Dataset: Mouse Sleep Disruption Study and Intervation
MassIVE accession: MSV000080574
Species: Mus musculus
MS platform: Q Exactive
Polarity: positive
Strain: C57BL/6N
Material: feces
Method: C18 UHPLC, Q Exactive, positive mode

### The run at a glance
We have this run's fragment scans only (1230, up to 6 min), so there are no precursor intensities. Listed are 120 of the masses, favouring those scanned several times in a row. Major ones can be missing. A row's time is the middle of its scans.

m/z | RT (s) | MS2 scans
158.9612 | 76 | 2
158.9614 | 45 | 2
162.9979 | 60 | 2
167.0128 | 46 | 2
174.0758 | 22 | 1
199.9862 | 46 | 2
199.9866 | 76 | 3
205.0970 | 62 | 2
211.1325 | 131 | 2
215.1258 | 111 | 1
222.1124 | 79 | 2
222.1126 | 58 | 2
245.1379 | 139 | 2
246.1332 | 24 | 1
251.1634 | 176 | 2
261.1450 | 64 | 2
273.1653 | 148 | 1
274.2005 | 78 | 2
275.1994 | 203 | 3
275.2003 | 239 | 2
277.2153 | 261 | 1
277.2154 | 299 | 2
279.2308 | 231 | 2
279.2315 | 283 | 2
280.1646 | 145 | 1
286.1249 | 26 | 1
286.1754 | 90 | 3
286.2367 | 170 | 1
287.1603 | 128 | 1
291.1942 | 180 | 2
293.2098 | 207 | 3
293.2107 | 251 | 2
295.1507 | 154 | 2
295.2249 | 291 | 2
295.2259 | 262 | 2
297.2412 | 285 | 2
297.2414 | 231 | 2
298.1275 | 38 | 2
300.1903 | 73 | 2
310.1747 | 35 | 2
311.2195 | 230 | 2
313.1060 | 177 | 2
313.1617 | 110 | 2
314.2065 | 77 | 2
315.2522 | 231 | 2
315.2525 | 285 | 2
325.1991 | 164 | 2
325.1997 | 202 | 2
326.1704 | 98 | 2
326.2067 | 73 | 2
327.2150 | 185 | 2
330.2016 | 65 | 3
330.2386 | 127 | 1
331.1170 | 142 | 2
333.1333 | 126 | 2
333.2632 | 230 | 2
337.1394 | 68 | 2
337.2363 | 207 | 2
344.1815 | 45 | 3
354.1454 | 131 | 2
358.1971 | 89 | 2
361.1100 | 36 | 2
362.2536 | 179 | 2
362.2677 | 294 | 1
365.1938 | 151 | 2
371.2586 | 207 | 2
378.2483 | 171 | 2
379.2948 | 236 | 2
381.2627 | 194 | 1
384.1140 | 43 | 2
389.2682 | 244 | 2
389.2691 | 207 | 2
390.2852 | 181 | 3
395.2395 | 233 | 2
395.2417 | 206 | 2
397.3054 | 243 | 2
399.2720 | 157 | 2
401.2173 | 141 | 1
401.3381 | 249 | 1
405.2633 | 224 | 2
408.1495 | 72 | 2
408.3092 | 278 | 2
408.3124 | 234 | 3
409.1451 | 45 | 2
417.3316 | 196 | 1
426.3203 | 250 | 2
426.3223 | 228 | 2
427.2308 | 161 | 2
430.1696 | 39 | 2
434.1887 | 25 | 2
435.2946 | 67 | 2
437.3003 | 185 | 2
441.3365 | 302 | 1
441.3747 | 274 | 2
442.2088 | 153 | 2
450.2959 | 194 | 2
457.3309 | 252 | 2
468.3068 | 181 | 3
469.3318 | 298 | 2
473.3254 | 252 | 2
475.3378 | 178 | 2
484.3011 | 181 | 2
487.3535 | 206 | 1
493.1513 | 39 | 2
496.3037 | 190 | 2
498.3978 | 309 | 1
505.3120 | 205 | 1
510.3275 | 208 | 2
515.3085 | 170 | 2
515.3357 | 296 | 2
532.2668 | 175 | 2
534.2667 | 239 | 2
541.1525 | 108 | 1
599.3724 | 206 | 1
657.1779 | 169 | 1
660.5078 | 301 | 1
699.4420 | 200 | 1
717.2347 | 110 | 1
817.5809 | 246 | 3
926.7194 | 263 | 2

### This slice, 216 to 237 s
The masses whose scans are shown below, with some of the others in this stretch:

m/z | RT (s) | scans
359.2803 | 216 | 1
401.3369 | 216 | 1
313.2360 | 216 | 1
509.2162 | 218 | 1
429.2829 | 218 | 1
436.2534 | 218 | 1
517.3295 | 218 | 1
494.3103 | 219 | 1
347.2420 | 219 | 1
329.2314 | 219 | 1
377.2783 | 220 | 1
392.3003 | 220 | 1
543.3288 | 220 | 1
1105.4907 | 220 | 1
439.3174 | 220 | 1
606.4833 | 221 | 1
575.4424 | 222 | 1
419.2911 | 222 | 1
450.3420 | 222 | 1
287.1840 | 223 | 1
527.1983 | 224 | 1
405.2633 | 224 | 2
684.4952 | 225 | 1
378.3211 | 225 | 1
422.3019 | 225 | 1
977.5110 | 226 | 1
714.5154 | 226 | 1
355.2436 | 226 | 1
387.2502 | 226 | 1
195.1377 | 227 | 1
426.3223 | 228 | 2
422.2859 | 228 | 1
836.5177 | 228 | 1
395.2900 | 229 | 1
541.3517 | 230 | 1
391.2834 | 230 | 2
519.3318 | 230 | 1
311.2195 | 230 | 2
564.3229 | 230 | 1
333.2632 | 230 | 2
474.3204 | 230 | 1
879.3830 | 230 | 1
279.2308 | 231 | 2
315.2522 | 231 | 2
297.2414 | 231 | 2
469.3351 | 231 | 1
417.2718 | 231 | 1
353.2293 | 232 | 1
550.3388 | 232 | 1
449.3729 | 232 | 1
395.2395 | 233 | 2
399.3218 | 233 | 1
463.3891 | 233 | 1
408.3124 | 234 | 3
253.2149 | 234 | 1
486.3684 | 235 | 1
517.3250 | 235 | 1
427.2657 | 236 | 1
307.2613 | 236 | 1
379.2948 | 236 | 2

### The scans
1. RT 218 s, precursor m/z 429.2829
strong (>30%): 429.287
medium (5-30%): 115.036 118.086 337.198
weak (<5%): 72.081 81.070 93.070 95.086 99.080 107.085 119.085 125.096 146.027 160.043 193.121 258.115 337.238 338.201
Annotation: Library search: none. No formula scored well. By mass alone: 125.096 C8H13O+, 119.085 C9H11+, 118.086 C5H12NO2+, 107.085 C8H11+, 95.086 C7H11+, 93.070 C7H9+, 81.070 C6H9+, 72.081 C4H10N+.

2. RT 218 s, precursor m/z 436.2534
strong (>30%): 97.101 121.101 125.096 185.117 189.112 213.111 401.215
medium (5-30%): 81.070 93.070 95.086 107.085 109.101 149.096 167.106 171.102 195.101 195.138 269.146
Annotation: The ion is C20H38NO9+.
Peaks:
- 81.070 C6H9+
- 93.070 C7H9+
- 95.086 C7H11+
- 97.101 C7H13+
- 107.085 C8H11+
- 109.101 C8H13+
- 125.096 C8H13O+
- 149.096 C10H13O+
- 167.106 C10H15O2+
- 171.102 C9H15O3+
- 185.117 C10H17O3+
- 189.112 C9H17O4+
- 195.101 C11H15O3+
- 195.138 C12H19O2+
- 213.111 C11H17O4+
- 401.215 C20H33O8+ (H2O + NH3 lost)

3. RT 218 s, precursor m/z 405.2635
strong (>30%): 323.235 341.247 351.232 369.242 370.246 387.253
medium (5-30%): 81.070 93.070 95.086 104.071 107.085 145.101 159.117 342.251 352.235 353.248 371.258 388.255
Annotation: Ion C24H37O5+, likely [M+H]+ of C24H36O5; structure open. Class: Steroids and steroid derivatives.
Structure candidates for C24H36O5 [M+H]+, most likely first:
- 7beta-hydroxy-3,12-dioxo-5beta-cholan-24-oate, CC(CCC(=O)O)C1CCC2C3C(O)CC4CC(=O)CCC4(C)C3CC(=O)C12C 0.19
- 3alpha-Hydroxy-1,7-dioxo-5beta-cholan-24-oic Acid, CC(CCC(=O)O)C1CCC2C3C(=O)CC4CC(O)CC(=O)C4(C)C3CCC12C 0.05
- 6,7-diketolithocholic acid, CC(CCC(=O)O)C1CCC2C3C(=O)C(=O)C4CC(O)CCC4(C)C3CCC12C 0.05
- 2beta,3beta-Dihydroxy-6-oxo-5alpha-chol-7-en-24-oic acid, CC(CCC(=O)O)C1CCC2C3=CC(=O)C4CC(O)C(O)CC4(C)C3CCC21C 0.03
- not listed 0.68
Peaks:
- 81.070 C6H9+
- 93.070 C7H9+
- 95.086 C7H11+
- 107.085 C8H11+
- 145.101 C11H13+
- 159.117 C12H15+
- 323.235 C23H31O+
- 341.247 C23H33O2+ (CH2O2 + H2O lost)
- 351.232 C24H31O2+ (3 H2O lost)
- 369.242 C24H33O3+ (2 H2O lost)
- 387.253 C24H35O4+ (H2O lost)

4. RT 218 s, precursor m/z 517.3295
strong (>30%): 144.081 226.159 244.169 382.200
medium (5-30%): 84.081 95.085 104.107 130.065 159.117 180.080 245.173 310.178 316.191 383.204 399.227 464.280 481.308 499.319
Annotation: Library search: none. No formula scored well. Precursor loses H2O to 499.319, 2 H2O to 481.308. By mass alone: 159.117 C12H15+, 144.081 C10H10N+, 130.065 C9H8N+, 104.107 C5H14NO+, 95.085 C7H11+, 84.081 C5H10N+.

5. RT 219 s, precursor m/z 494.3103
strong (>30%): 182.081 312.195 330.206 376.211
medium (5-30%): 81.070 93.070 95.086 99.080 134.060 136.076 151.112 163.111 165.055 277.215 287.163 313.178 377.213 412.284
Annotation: Ion C27H44NO7+, likely [M+H]+ of C27H43NO7; structure open.
Peaks:
- 81.070 C6H9+
- 93.070 C7H9+
- 95.086 C7H11+
- 99.080 C6H11O+
- 134.060 C8H8NO+
- 136.076 C8H10NO+
- 151.112 C10H15O+
- 163.111 C11H15O+
- 165.055 C9H9O3+
- 182.081 C9H12NO3+
- 277.215 C18H29O2+
- 287.163 C18H23O3+
- 312.195 C17H28O5+•
- 330.206 C20H28NO3+ (C7H16O4 lost)
- 376.211 C21H30NO5+ (C6H14O2 lost)
- 412.284 C26H38NO3+

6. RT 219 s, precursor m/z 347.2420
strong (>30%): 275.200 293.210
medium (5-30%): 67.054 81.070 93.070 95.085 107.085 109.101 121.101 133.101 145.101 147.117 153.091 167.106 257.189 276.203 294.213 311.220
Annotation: Ion C18H35O6+, likely [M+H]+ of C18H34O6; structure open. Class: Fatty Acyls.
Peaks:
- 67.054 C5H7+
- 81.070 C6H9+
- 93.070 C7H9+
- 95.085 C7H11+
- 107.085 C8H11+
- 109.101 C8H13+
- 133.101 C10H13+
- 145.101 C11H13+
- 147.117 C11H15+
- 153.091 C9H13O2+
- 167.106 C10H15O2+
- 257.189 C18H25O+
- 275.200 C18H27O2+
- 293.210 C18H29O3+ (3 H2O lost)
- 311.220 C18H31O4+ (2 H2O lost)

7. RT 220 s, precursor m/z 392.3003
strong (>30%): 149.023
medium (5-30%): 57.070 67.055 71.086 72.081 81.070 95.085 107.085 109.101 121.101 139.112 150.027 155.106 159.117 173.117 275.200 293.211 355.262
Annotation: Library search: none. No formula scored well. By mass alone: 159.117 C12H15+, 109.101 C8H13+, 107.085 C8H11+, 95.085 C7H11+, 81.070 C6H9+, 72.081 C4H10N+, 71.086 C5H11+, 67.055 C5H7+, 57.070 C4H9+.

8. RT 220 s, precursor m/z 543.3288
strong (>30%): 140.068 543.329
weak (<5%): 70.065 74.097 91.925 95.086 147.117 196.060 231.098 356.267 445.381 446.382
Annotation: The ion is C30H48NaO7+. This ion alone may not settle the call. Much of the strong signal is not assigned to this ion.

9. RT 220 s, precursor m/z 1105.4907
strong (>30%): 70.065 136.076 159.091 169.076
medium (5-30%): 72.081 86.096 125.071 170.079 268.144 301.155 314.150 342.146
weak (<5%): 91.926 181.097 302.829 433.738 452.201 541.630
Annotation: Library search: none. No formula scored well. By mass alone: 159.091 C10H11N2+, 86.096 C5H12N+, 72.081 C4H10N+, 70.065 C4H8N+. Often a marker: 159.091 (tryptophan immonium), 70.065 (proline immonium); isomers are possible.

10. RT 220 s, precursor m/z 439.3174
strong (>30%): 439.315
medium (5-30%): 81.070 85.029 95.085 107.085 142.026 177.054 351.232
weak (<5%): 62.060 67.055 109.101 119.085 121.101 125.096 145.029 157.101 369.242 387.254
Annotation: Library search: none. No formula scored well. By mass alone: 157.101 C12H13+, 119.085 C9H11+, 109.101 C8H13+, 107.085 C8H11+, 95.085 C7H11+, 85.029 C4H5O2+, 81.070 C6H9+, 67.055 C5H7+, 62.060 C2H8NO+.

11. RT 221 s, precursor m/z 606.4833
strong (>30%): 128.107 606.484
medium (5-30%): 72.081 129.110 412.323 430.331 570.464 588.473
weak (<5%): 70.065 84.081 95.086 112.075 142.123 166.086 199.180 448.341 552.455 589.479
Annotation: Ion C35H64N3O5+, likely [M+H]+ of C35H63N3O5; structure open. Class: Steroids and steroid derivatives.
Structure candidates for C35H63N3O5 [M+H]+, most likely first:
- CCCC(=O)NCCCCNCCCNC(=O)CCC(C)C1CCC2C3C(O)CC4CC(O)CCC4(C)C3CC(O)C12C (in silico) 0.10
- CC(C)C(=O)NCCCCNCCCNC(=O)CCC(C)C1CCC2C3C(O)CC4CC(O)CCC4(C)C3CC(O)C12C (in silico) 0.03
- not listed 0.87
Peaks:
- 72.081 C4H10N+
- 95.086 C7H11+
- 128.107 C7H14NO+
- 430.331 C27H44NO3+ (C8H20N2O2 lost)
- 570.464 C35H60N3O3+ (2 H2O lost)
- 588.473 C35H62N3O4+ (H2O lost)
- 606.484 precursor

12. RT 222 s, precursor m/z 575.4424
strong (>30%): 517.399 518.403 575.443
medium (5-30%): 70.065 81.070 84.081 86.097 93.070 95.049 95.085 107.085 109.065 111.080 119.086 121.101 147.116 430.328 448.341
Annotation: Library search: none. No formula scored well. By mass alone: 147.116 C11H15+, 119.086 C9H11+, 107.085 C8H11+, 95.085 C7H11+, 95.049 C6H7O+, 93.070 C7H9+, 86.097 C5H12N+, 84.081 C5H10N+, 81.070 C6H9+, 70.065 C4H8N+. Often a marker: 84.081 (lysine or pipecolate immonium); isomers are possible.

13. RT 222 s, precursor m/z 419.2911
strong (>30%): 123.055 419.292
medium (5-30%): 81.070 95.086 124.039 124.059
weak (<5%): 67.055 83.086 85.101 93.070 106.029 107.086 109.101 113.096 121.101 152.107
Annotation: Best ion formula, uncertain: C27H40NaO2+. This ion alone may not settle the call. Much of the strong signal is not assigned to this ion.

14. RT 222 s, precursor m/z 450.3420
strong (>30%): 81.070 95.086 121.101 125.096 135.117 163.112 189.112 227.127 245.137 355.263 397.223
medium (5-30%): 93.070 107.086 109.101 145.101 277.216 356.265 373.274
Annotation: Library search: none. No formula scored well. By mass alone: 145.101 C11H13+, 135.117 C10H15+, 109.101 C8H13+, 107.086 C8H11+, 95.086 C7H11+, 93.070 C7H9+, 81.070 C6H9+.

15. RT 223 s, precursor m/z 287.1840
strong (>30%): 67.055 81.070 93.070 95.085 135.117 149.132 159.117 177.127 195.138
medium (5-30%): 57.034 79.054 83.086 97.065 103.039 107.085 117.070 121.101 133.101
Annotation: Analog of Dodecanedioic acid (O=C(O)CCCCCCCCCCC(=O)O); mass difference +56.0262, +C3H4O. Formula C15H26O5, [M+H]+. Treat the relationship as a lead only.
Peaks:
- 57.034 C3H5O+
- 67.055 C5H7+
- 79.054 C6H7+
- 81.070 C6H9+
- 83.086 C6H11+
- 93.070 C7H9+ (C8H18O5 lost)
- 95.085 C7H11+ (C8H16O5 lost)
- 97.065 C6H9O+ (C9H18O4 lost)
- 107.085 C8H11+ (C7H16O5 lost)
- 117.070 C9H9+
- 133.101 C10H13+
- 135.117 C10H15+ (C5H12O5 lost)
- 149.132 C11H17+ (C4H10O5 lost)
- 159.117 C12H15+
- 177.127 C12H17O+
- 195.138 C12H19O2+ (C3H8O3 lost)

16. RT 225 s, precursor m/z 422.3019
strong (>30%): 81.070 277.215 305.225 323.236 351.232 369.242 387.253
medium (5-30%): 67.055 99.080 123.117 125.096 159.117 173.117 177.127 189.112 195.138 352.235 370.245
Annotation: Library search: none. Ranked ion formulas (unconfirmed): C21H45NO5P+, score 0.12. By mass alone: 173.117 C9H17O3+, 159.117 C12H15+, 123.117 C9H15+, 81.070 C6H9+, 67.055 C5H7+.

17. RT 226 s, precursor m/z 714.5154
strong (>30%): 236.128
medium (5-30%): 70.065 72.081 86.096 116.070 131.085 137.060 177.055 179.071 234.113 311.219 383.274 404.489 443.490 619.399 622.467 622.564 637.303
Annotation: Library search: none. Ranked ion formulas (unconfirmed): C39H72NO10+, score 0.57. Under C39H72NO10+: peaks explained: 622.467 C36H64NO7+, 383.274 C29H35+, 236.128 C13H18NO3+, 234.113 C13H16NO3+, 179.071 C10H11O3+, 177.055 C10H9O3+, 137.060 C8H9O2+, 131.085 C10H11+, 116.070 C5H10NO2+, 86.096 C5H12N+, 72.081 C4H10N+, 70.065 C4H8N+.

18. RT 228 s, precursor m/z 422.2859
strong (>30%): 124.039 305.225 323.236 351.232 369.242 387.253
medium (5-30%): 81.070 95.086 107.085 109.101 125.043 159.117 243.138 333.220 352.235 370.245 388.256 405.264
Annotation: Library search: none. No formula scored well. By mass alone: 159.117 C12H15+, 109.101 C8H13+, 107.085 C8H11+, 95.086 C7H11+, 81.070 C6H9+.

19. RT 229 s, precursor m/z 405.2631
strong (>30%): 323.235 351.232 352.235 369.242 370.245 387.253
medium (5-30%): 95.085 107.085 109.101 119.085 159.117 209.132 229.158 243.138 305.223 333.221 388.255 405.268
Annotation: Tentative: 3a-7,12-diketo-cholanic-acid (C24H36O5, [M+H]+), CC(CCC(=O)O)C1CCC2C3C(=O)CC4CC(O)CCC4(C)C3CC(=O)C12C, or a close isomer. Compound class: Steroids and steroid derivatives.
Peaks:
- 107.085 C8H11+
- 159.117 C12H15+
- 209.132 C16H17+
- 229.158 C16H21O+ (C8H16O4 lost)
- 243.138 C16H19O2+ (C8H18O3 lost)
- 323.235 C23H31O+
- 333.221 C24H29O+
- 351.232 C24H31O2+ (3 H2O lost)
- 369.242 C24H33O3+ (2 H2O lost)
- 387.253 C24H35O4+ (H2O lost)
- 405.268 precursor

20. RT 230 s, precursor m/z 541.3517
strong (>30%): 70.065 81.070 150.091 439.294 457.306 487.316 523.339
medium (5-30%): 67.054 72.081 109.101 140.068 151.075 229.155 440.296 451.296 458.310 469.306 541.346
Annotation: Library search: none. No formula scored well. By mass alone: 150.091 C9H12NO+, 109.101 C8H13+, 81.070 C6H9+, 72.081 C4H10N+, 70.065 C4H8N+, 67.054 C5H7+. Often a marker: 70.065 (proline immonium); isomers are possible.

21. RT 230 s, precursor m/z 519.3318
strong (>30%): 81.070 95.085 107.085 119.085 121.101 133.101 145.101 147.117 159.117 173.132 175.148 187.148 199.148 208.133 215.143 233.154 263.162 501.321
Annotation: Best ion formula, uncertain: C30H47O7+.
Peaks:
- 81.070 C6H9+
- 95.085 C7H11+
- 107.085 C8H11+
- 119.085 C9H11+
- 133.101 C10H13+
- 145.101 C11H13+
- 147.117 C11H15+
- 159.117 C12H15+
- 173.132 C13H17+
- 175.148 C13H19+
- 187.148 C14H19+
- 199.148 C15H19+
- 215.143 C15H19O+
- 233.154 C15H21O2+
- 501.321 C30H45O6+ (H2O lost)

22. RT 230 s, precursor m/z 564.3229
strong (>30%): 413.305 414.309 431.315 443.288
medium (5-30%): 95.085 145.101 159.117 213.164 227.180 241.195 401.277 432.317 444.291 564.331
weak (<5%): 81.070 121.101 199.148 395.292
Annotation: The ion is C27H50NO9S+.

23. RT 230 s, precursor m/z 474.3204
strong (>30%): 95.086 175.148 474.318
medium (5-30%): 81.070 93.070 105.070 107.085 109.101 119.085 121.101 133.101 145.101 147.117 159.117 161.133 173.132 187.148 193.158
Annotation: Best ion formula, uncertain: C28H44NO5+.
Peaks:
- 81.070 C6H9+
- 93.070 C7H9+
- 95.086 C7H11+
- 105.070 C8H9+
- 107.085 C8H11+
- 109.101 C8H13+
- 119.085 C9H11+
- 133.101 C10H13+
- 145.101 C11H13+
- 147.117 C11H15+
- 159.117 C12H15+
- 161.133 C12H17+
- 173.132 C13H17+
- 175.148 C13H19+
- 187.148 C14H19+
- 193.158 C13H21O+
- 474.318 precursor

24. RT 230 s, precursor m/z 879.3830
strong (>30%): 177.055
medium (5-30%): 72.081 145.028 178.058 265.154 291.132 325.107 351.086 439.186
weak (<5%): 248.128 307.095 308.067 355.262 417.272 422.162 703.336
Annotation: Best ion formula, uncertain: C48H55N4O12+.
Peaks:
- 72.081 C4H10N+
- 145.028 C9H5O2+
- 177.055 C10H9O3+
- 248.128 C14H18NO3+
- 265.154 C14H21N2O3+
- 439.186 C24H27N2O6+

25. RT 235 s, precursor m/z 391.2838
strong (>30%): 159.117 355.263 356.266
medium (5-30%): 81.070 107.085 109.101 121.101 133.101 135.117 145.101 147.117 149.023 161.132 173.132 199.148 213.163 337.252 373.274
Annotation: [M+H-H2O]+ of C24H40O5; probably cholic acid, CC(CCC(=O)O)C1CCC2C3C(O)CC4CC(O)CCC4(C)C3CC(O)C12C or a near isomer. Class: Steroids and steroid derivatives.
Structure candidates, most likely first:
- cholic acid, CC(CCC(=O)O)C1CCC2C3C(O)CC4CC(O)CCC4(C)C3CC(O)C12C as [M+H-H2O]+ 0.35
- CC(CCC(=O)O)C1CCC2C3CCC4CC(O)CCC4(C)C34OC4CC12C as [M+H]+ 0.04
- 3beta-Hydroxy-11-oxo-5beta-cholan-24-oic Acid, CC(CCC(=O)O)C1CCC2C3CCC4CC(O)CCC4(C)C3C(=O)CC12C as [M+H]+ 0.04
- CC(CCC(=O)O)C1CCC2C3C(O)CC4CC(O)CCC4(C)C3C(O)CC12C as [M+H-H2O]+ 0.04
- 3alpha,12alpha,15alpha-Trihydroxy-5beta-cholan-24-oic Acid, CC(CCC(=O)O)C1CC(O)C2C3CCC4CC(O)CCC4(C)C3CC(O)C12C as [M+H-H2O]+ 0.04
- not listed 0.49
Peaks:
- 81.070 C6H9+
- 107.085 C8H11+
- 109.101 C8H13+
- 133.101 C10H13+
- 135.117 C10H15+
- 145.101 C11H13+
- 147.117 C11H15+
- 149.023 C8H5O3+
- 159.117 C12H15+
- 161.132 C12H17+
- 173.132 C13H17+
- 199.148 C15H19+ (C9H20O4 lost)
- 213.163 C16H21+ (C8H18O4 lost)
- 337.252 C24H33O+ (3 H2O lost)
- 355.263 C24H35O2+ (2 H2O lost)
- 373.274 C24H37O3+ (H2O lost)

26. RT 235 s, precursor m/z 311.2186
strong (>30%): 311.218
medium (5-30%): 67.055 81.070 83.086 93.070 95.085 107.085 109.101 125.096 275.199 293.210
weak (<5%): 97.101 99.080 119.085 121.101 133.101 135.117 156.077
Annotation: Ion C16H32NaO4+, likely [M+Na]+ of C16H32O4; structure open. A better scan would help confirm this.
Peaks:
- 67.055 C5H7+
- 81.070 C6H9+
- 83.086 C6H11+
- 93.070 C7H9+
- 95.085 C7H11+
- 97.101 C7H13+
- 99.080 C6H11O+
- 107.085 C8H11+
- 109.101 C8H13+
- 119.085 C9H11+
- 125.096 C8H13O+
- 133.101 C10H13+
- 135.117 C10H15+
- 293.210 C16H30NaO3+ (H2O lost)
- 311.218 precursor

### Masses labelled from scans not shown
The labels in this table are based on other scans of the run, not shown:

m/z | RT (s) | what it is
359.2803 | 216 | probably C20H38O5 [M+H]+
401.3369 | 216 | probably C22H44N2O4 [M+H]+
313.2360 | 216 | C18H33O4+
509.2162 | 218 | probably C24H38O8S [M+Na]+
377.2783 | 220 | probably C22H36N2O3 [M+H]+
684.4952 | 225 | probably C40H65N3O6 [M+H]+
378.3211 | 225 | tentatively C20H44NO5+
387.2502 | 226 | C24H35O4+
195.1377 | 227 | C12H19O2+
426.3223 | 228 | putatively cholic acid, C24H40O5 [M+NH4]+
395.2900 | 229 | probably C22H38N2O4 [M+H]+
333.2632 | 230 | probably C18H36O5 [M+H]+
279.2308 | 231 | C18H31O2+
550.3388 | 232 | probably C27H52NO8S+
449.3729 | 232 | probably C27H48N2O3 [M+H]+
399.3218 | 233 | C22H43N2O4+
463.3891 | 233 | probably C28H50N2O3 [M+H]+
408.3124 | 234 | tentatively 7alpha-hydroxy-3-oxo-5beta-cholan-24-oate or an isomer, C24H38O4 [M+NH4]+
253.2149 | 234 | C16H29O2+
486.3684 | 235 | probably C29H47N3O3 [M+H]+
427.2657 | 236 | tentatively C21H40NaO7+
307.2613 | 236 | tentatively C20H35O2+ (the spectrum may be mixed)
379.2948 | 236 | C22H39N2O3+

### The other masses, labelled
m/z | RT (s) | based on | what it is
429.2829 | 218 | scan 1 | unknown
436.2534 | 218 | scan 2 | C20H38NO9+
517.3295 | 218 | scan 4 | unknown
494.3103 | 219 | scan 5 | probably C27H43NO7 [M+H]+
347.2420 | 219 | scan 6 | probably C18H34O6 [M+H]+
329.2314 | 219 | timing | probably [M+H-H2O]+ of the molecule that gives 347.2420 (C18H34O6)
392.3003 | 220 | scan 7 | unknown
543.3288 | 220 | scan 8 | probably C30H48NaO7+ (the spectrum may be mixed)
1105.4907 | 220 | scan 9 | unknown
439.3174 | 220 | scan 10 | unknown
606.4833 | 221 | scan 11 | probably C35H63N3O5 [M+H]+
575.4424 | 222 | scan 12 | unknown
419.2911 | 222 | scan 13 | tentatively C27H40NaO2+ (the spectrum may be mixed)
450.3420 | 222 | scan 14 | unknown
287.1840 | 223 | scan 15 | probably C15H26O5 [M+H]+
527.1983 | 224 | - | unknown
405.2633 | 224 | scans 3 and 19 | tentatively 3a-7,12-diketo-cholanic-acid or an isomer, C24H36O5 [M+H]+
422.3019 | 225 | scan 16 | unknown
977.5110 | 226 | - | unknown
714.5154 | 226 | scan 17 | unknown
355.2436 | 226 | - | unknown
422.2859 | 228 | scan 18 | unknown
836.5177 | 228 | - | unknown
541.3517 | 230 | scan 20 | unknown
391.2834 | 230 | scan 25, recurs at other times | likely cholic acid or an isomer, C24H40O5 [M+H-H2O]+ (perhaps background, or a peak's tail)
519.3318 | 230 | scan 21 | tentatively C30H47O7+
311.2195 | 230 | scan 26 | probably C16H32O4 [M+Na]+
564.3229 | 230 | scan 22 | probably C27H50NO9S+
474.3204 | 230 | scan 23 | tentatively C28H44NO5+
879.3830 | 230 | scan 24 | tentatively C48H55N4O12+
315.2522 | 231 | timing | probably [M+H-H2O]+ of the molecule that gives 333.2632 (C18H36O5)
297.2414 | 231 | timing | probably [M+H-2H2O]+ of the molecule that gives 333.2632 (C18H36O5)
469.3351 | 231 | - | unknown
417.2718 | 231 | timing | probably [M+Na]+ of the molecule that gives 395.2900 (C22H38N2O4)
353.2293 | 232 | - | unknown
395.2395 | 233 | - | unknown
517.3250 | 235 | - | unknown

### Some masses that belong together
- At 219 s, 2 masses probably come from one molecule, C18H34O6: 347.2420 [M+H]+ and 329.2314 [M+H-H2O]+.
- At 229 s, 2 masses probably come from one molecule, C22H38N2O4: 395.2900 [M+H]+ and 417.2718 [M+Na]+.
- At 230 s, 3 masses probably come from one molecule, C18H36O5: 333.2632 [M+H]+, 315.2522 [M+H-H2O]+ and 297.2414 [M+H-2H2O]+.